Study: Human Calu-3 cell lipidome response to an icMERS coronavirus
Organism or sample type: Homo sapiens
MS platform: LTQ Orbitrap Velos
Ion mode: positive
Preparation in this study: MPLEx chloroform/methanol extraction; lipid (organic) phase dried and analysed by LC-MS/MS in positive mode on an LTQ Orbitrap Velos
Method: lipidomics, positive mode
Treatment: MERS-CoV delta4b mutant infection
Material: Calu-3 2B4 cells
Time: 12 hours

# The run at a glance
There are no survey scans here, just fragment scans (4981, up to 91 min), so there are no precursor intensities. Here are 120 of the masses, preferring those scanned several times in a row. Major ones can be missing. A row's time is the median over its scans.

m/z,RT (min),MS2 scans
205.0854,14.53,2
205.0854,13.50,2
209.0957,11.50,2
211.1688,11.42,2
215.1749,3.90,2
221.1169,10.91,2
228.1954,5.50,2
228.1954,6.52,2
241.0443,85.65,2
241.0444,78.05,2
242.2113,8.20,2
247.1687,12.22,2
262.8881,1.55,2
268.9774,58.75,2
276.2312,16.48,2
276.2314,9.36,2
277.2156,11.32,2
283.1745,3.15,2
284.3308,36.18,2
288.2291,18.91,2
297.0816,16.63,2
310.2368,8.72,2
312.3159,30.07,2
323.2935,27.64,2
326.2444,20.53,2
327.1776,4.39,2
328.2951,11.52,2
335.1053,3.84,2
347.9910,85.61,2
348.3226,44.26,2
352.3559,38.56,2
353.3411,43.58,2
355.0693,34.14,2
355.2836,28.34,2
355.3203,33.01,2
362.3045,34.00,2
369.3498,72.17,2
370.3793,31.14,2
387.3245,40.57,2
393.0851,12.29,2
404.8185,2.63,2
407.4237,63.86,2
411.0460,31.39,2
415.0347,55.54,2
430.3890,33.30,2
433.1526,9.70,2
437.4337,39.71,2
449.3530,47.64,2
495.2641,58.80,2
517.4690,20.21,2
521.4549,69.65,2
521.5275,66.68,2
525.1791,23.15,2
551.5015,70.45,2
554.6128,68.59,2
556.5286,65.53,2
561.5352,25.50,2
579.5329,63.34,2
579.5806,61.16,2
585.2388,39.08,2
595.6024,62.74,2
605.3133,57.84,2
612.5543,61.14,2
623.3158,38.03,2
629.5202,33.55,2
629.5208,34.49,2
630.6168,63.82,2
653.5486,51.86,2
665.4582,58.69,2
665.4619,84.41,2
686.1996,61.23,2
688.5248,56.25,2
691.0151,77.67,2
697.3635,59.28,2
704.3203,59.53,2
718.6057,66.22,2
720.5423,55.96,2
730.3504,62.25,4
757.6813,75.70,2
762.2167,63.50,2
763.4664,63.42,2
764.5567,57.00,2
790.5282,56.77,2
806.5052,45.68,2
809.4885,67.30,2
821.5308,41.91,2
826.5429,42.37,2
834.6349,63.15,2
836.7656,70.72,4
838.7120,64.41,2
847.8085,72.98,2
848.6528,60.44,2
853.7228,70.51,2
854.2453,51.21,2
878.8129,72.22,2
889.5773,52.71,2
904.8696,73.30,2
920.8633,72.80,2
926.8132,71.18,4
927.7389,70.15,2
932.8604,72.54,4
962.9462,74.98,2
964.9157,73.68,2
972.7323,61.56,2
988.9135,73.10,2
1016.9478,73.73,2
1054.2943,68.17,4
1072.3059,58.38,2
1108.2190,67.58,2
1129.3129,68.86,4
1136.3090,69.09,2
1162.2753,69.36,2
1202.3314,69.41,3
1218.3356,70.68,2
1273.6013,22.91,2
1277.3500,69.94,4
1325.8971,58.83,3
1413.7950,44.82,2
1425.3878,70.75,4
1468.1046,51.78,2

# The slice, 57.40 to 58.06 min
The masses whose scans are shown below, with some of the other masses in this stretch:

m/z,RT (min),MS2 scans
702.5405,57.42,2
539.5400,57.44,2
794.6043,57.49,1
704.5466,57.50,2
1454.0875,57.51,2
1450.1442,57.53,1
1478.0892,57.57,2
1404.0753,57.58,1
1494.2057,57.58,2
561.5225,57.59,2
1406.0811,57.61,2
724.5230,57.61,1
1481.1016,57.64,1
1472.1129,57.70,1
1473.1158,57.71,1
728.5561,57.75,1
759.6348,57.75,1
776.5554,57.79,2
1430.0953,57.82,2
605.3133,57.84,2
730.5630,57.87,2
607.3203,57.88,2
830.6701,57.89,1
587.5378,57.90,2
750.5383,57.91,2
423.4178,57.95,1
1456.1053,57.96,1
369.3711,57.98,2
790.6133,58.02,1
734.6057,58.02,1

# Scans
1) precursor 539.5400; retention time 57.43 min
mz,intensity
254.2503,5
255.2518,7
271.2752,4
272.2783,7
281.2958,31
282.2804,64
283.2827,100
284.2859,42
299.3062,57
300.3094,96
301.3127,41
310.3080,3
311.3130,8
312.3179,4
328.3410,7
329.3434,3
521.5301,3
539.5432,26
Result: Ion formula probably C34H69N2O2+. What was isolated is the M+2 isotope of that ion.

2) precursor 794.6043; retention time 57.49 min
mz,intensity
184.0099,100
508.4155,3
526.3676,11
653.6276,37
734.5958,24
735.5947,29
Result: Ion formula probably C46H85NO7P+. A better scan would help confirm this.

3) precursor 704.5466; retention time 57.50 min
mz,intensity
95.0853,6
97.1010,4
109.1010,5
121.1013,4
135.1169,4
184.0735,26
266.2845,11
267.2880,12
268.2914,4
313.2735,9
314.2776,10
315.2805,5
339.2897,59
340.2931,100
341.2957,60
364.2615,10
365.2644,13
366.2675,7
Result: Ion formula probably C39H77NO7P+. What was isolated is the M+2 isotope of that ion. Estimated probability 0.65.

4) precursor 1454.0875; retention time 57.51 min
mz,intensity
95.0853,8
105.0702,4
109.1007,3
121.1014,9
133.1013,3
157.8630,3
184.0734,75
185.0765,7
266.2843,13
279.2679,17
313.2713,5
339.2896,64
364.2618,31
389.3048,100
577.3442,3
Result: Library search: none. Formula: undetermined. Small ions: 121.1014 C9H13+, 95.0853 C7H11+.

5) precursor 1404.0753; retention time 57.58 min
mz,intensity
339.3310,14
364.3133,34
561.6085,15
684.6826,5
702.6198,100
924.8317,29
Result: Ion formula probably C78H153N2O14P2+. Another ion of the same compound would help confirm this. Much of the strong signal is not assigned to this ion.

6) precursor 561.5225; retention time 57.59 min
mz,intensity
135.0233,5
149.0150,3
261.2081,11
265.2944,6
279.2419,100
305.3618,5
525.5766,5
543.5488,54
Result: Ion formula probably C37H69O3+. A better scan would help confirm this. Much of the strong signal is not assigned to this ion.

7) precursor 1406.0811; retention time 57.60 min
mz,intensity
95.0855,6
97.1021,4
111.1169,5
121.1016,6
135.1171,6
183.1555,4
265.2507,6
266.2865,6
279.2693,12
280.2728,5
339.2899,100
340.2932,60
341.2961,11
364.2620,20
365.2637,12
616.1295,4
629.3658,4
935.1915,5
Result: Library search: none. Formula: undetermined. Small ions: 135.1171 C10H15+, 121.1016 C9H13+, 95.0855 C7H11+.

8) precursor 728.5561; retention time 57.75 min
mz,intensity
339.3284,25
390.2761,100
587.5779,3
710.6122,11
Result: Likely the lipid PE O-36:3 (C41H78NO7P, [M+H]+). A better scan would help confirm this. Estimated probability 0.83.
Assigned peaks: 390.2761: C20H41NO4P+

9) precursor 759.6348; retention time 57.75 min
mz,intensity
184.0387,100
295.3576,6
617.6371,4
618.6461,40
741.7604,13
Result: Ion formula probably C43H88N2O6P+. A better scan would help confirm this.

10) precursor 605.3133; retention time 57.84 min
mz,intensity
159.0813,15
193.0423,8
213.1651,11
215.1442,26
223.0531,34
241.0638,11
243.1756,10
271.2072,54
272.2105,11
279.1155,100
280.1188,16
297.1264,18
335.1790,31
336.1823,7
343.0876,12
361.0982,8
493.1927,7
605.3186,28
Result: [M+H]+ of C33H50O6P2, probably Bis (2,4-di-tert-butylphenyl) pentaerythritol diphosphite, CC(C)(C)c1ccc(OP2OCC3(CO2)COP(Oc2ccc(C(C)(C)C)cc2C(C)(C)C)OC3)c(C(C)(C)C)c1. Estimated probability 0.76.
Possible structures for C33H50O6P2 [M+H]+ (probability): Bis (2,4-di-tert-butylphenyl) pentaerythritol diphosphite, CC(C)(C)c1ccc(OP2OCC3(CO2)COP(Oc2ccc(C(C)(C)C)cc2C(C)(C)C)OC3)c(C(C)(C)C)c1: 0.76; none of these: 0.24
Assigned peaks: 605.3186: C33H51O6P2+ precursor; 493.1927: C25H35O6P2+ (loss of C8H16); 361.0982: C15H23O6P2+; 343.0876: C15H21O5P2+; 279.1155: C15H20O3P+; 243.1756: C17H23O+; 223.0531: C11H12O3P+; 215.1442: C15H19O+; 159.0813: C11H11O+

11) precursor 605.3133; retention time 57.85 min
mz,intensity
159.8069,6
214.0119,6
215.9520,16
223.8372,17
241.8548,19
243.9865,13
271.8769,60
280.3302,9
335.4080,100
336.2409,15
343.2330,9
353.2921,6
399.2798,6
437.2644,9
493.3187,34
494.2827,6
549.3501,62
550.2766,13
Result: Composition C33H51O6P2+; not identified further. A better scan would help confirm this. Much of the strong signal is not assigned to this ion.

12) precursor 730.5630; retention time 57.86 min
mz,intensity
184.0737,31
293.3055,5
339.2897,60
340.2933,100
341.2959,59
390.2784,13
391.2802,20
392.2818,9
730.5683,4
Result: Ion formula probably C41H79NO7P+. What was isolated is the M+2 isotope of that ion. Estimated probability 0.71.

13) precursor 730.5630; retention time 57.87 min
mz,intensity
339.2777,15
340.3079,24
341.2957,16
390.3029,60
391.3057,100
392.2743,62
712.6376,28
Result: Ion formula probably C41H79NO7P+. What was isolated is the M+2 isotope of that ion.

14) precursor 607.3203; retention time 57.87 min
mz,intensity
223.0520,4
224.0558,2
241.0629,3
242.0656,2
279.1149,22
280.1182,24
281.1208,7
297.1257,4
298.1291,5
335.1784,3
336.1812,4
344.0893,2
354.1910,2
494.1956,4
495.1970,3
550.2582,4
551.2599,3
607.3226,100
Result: Ion formula probably C33H51O6P2+. What was isolated is the M+2 isotope of that ion.

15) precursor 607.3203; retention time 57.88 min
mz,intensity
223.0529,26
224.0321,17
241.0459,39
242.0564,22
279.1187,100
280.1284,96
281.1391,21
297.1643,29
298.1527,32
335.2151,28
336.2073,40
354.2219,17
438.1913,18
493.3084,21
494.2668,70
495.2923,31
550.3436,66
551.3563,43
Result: Ion formula probably C33H51O6P2+. What was isolated is the M+2 isotope of that ion.

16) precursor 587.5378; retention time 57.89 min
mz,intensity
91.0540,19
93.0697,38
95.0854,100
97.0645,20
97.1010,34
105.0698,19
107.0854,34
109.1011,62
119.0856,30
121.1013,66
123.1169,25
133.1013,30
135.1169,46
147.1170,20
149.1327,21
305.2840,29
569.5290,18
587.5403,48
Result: Ion formula probably C39H71O3+. Estimated probability 0.71.
Assigned peaks: 587.5403: C39H71O3+ precursor; 569.5290: C39H69O2+ (loss of H2O); 305.2840: C21H37O+; 149.1327: C11H17+; 147.1170: C11H15+; 135.1169: C10H15+; 133.1013: C10H13+; 123.1169: C9H15+; 121.1013: C9H13+; 119.0856: C9H11+; 109.1011: C8H13+; 107.0854: C8H11+; 105.0698: C8H9+; 97.1010: C7H13+; 97.0645: C6H9O+; 95.0854: C7H11+; 93.0697: C7H9+; 91.0540: C7H7+

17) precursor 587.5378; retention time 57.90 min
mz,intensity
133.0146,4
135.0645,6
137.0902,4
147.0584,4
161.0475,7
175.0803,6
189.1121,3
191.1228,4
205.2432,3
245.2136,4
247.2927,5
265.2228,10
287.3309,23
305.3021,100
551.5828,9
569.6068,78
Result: Ion formula probably C39H71O3+. A better scan would help confirm this. Much of the strong signal is not assigned to this ion.

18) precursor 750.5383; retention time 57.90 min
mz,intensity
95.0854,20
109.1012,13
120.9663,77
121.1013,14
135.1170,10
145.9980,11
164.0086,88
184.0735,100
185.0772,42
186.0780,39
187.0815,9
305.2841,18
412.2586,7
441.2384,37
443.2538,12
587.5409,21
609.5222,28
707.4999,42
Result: Composition C41H78NNaO7P+; not identified further. A better scan would help confirm this. Estimated probability 0.92.
Assigned peaks: 707.4999: C39H73NaO7P+ (loss of C2H5N); 609.5222: C39H70NaO3+ (loss of C2H8NO4P); 587.5409: C39H71O3+ (loss of C2H7NNaO4P); 443.2538: C21H41NaO6P+; 441.2384: C21H39NaO6P+; 412.2586: C20H40NNaO4P+; 305.2841: C21H37O+; 164.0086: C2H8NNaO4P+; 145.9980: C2H6NNaO3P+; 135.1170: C10H15+; 121.1013: C9H13+; 109.1012: C8H13+; 95.0854: C7H11+

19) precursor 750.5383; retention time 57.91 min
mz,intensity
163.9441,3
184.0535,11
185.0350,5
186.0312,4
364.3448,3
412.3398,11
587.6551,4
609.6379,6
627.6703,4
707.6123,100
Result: Composition C41H78NNaO7P+; not identified further. Another ion of the same compound would help confirm this. Much of the strong signal is not assigned to this ion.

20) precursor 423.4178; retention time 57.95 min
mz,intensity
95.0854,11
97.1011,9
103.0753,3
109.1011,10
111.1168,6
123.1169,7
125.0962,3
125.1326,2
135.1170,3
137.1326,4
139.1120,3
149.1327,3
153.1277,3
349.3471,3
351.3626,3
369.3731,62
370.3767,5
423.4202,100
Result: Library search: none. Formula candidates: C28H55O2+ 0.80. Under C28H55O2+: assigned ions: 369.3731 C24H49O2+, 351.3626 C24H47O+, 349.3471 C24H45O+, 153.1277 C10H17O+, 149.1327 C11H17+, 139.1120 C9H15O+, 137.1326 C10H17+, 135.1170 C10H15+, 125.0962 C8H13O+, 123.1169 C9H15+, 111.1168 C8H15+, 109.1011 C8H13+, 103.0753 C5H11O2+, 97.1011 C7H13+, 95.0854 C7H11+.

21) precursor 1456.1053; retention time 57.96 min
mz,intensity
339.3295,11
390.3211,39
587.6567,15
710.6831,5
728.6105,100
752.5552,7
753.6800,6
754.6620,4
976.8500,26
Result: Ion formula probably C82H157N2O14P2+. Another ion of the same compound would help confirm this. Much of the strong signal is not assigned to this ion.

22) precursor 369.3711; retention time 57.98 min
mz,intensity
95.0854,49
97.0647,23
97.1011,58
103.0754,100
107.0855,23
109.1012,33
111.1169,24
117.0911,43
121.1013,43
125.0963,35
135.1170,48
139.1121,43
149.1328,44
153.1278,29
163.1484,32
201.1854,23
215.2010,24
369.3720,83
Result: Ion formula probably C24H49O2+. Estimated probability 0.89. Class: Fatty Acyls.
Assigned peaks: 369.3720: C24H49O2+ precursor; 215.2010: C13H27O2+ (loss of C11H22); 201.1854: C12H25O2+ (loss of C12H24); 163.1484: C12H19+; 153.1278: C10H17O+; 149.1328: C11H17+; 139.1121: C9H15O+; 135.1170: C10H15+; 125.0963: C8H13O+; 121.1013: C9H13+; 117.0911: C6H13O2+; 111.1169: C8H15+; 109.1012: C8H13+; 107.0855: C8H11+; 103.0754: C5H11O2+; 97.1011: C7H13+; 97.0647: C6H9O+; 95.0854: C7H11+

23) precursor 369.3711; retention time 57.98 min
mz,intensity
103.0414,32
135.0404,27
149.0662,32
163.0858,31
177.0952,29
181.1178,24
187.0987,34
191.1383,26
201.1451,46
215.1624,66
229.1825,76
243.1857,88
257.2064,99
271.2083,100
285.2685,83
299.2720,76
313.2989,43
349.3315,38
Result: Ion formula probably C24H49O2+. Much of the strong signal is not assigned to this ion.

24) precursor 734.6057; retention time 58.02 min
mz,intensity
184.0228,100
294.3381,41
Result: Ion formula probably C41H85NO7P+. A better scan would help confirm this.

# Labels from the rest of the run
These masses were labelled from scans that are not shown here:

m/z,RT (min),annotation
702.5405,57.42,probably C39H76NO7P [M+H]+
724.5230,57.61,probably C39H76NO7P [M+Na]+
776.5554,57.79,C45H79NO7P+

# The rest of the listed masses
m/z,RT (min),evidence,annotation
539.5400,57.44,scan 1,perhaps an isotope peak of C34H69N2O2+
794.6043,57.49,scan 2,tentatively C46H85NO7P+
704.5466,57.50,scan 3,perhaps an isotope peak of C39H77NO7P+
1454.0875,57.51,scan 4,no label
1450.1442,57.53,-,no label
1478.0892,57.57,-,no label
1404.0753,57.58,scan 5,tentatively C78H153N2O14P2+ (the spectrum may be mixed)
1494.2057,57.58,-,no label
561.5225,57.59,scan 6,tentatively C37H69O3+ (the spectrum may be mixed)
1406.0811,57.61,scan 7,no label
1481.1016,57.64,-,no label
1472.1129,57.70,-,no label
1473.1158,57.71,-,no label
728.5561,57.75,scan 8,"likely PE O-36:3, C41H78NO7P [M+H]+"
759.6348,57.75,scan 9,tentatively C43H88N2O6P+
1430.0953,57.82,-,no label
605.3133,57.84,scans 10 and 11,"likely Bis (2,4-di-tert-butylphenyl) pentaerythritol diphosphite, C33H50O6P2 [M+H]+, usually a lab contaminant"
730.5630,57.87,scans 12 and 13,perhaps an isotope peak of C41H79NO7P+
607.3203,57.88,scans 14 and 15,perhaps an isotope peak of C33H51O6P2+
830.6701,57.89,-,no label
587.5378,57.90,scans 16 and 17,tentatively C39H71O3+
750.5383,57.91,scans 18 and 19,probably C41H78NNaO7P+
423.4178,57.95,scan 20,no label
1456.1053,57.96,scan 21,tentatively C82H157N2O14P2+ (the spectrum may be mixed)
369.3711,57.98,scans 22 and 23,tentatively C24H49O2+
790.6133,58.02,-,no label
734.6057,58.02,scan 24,tentatively C41H85NO7P+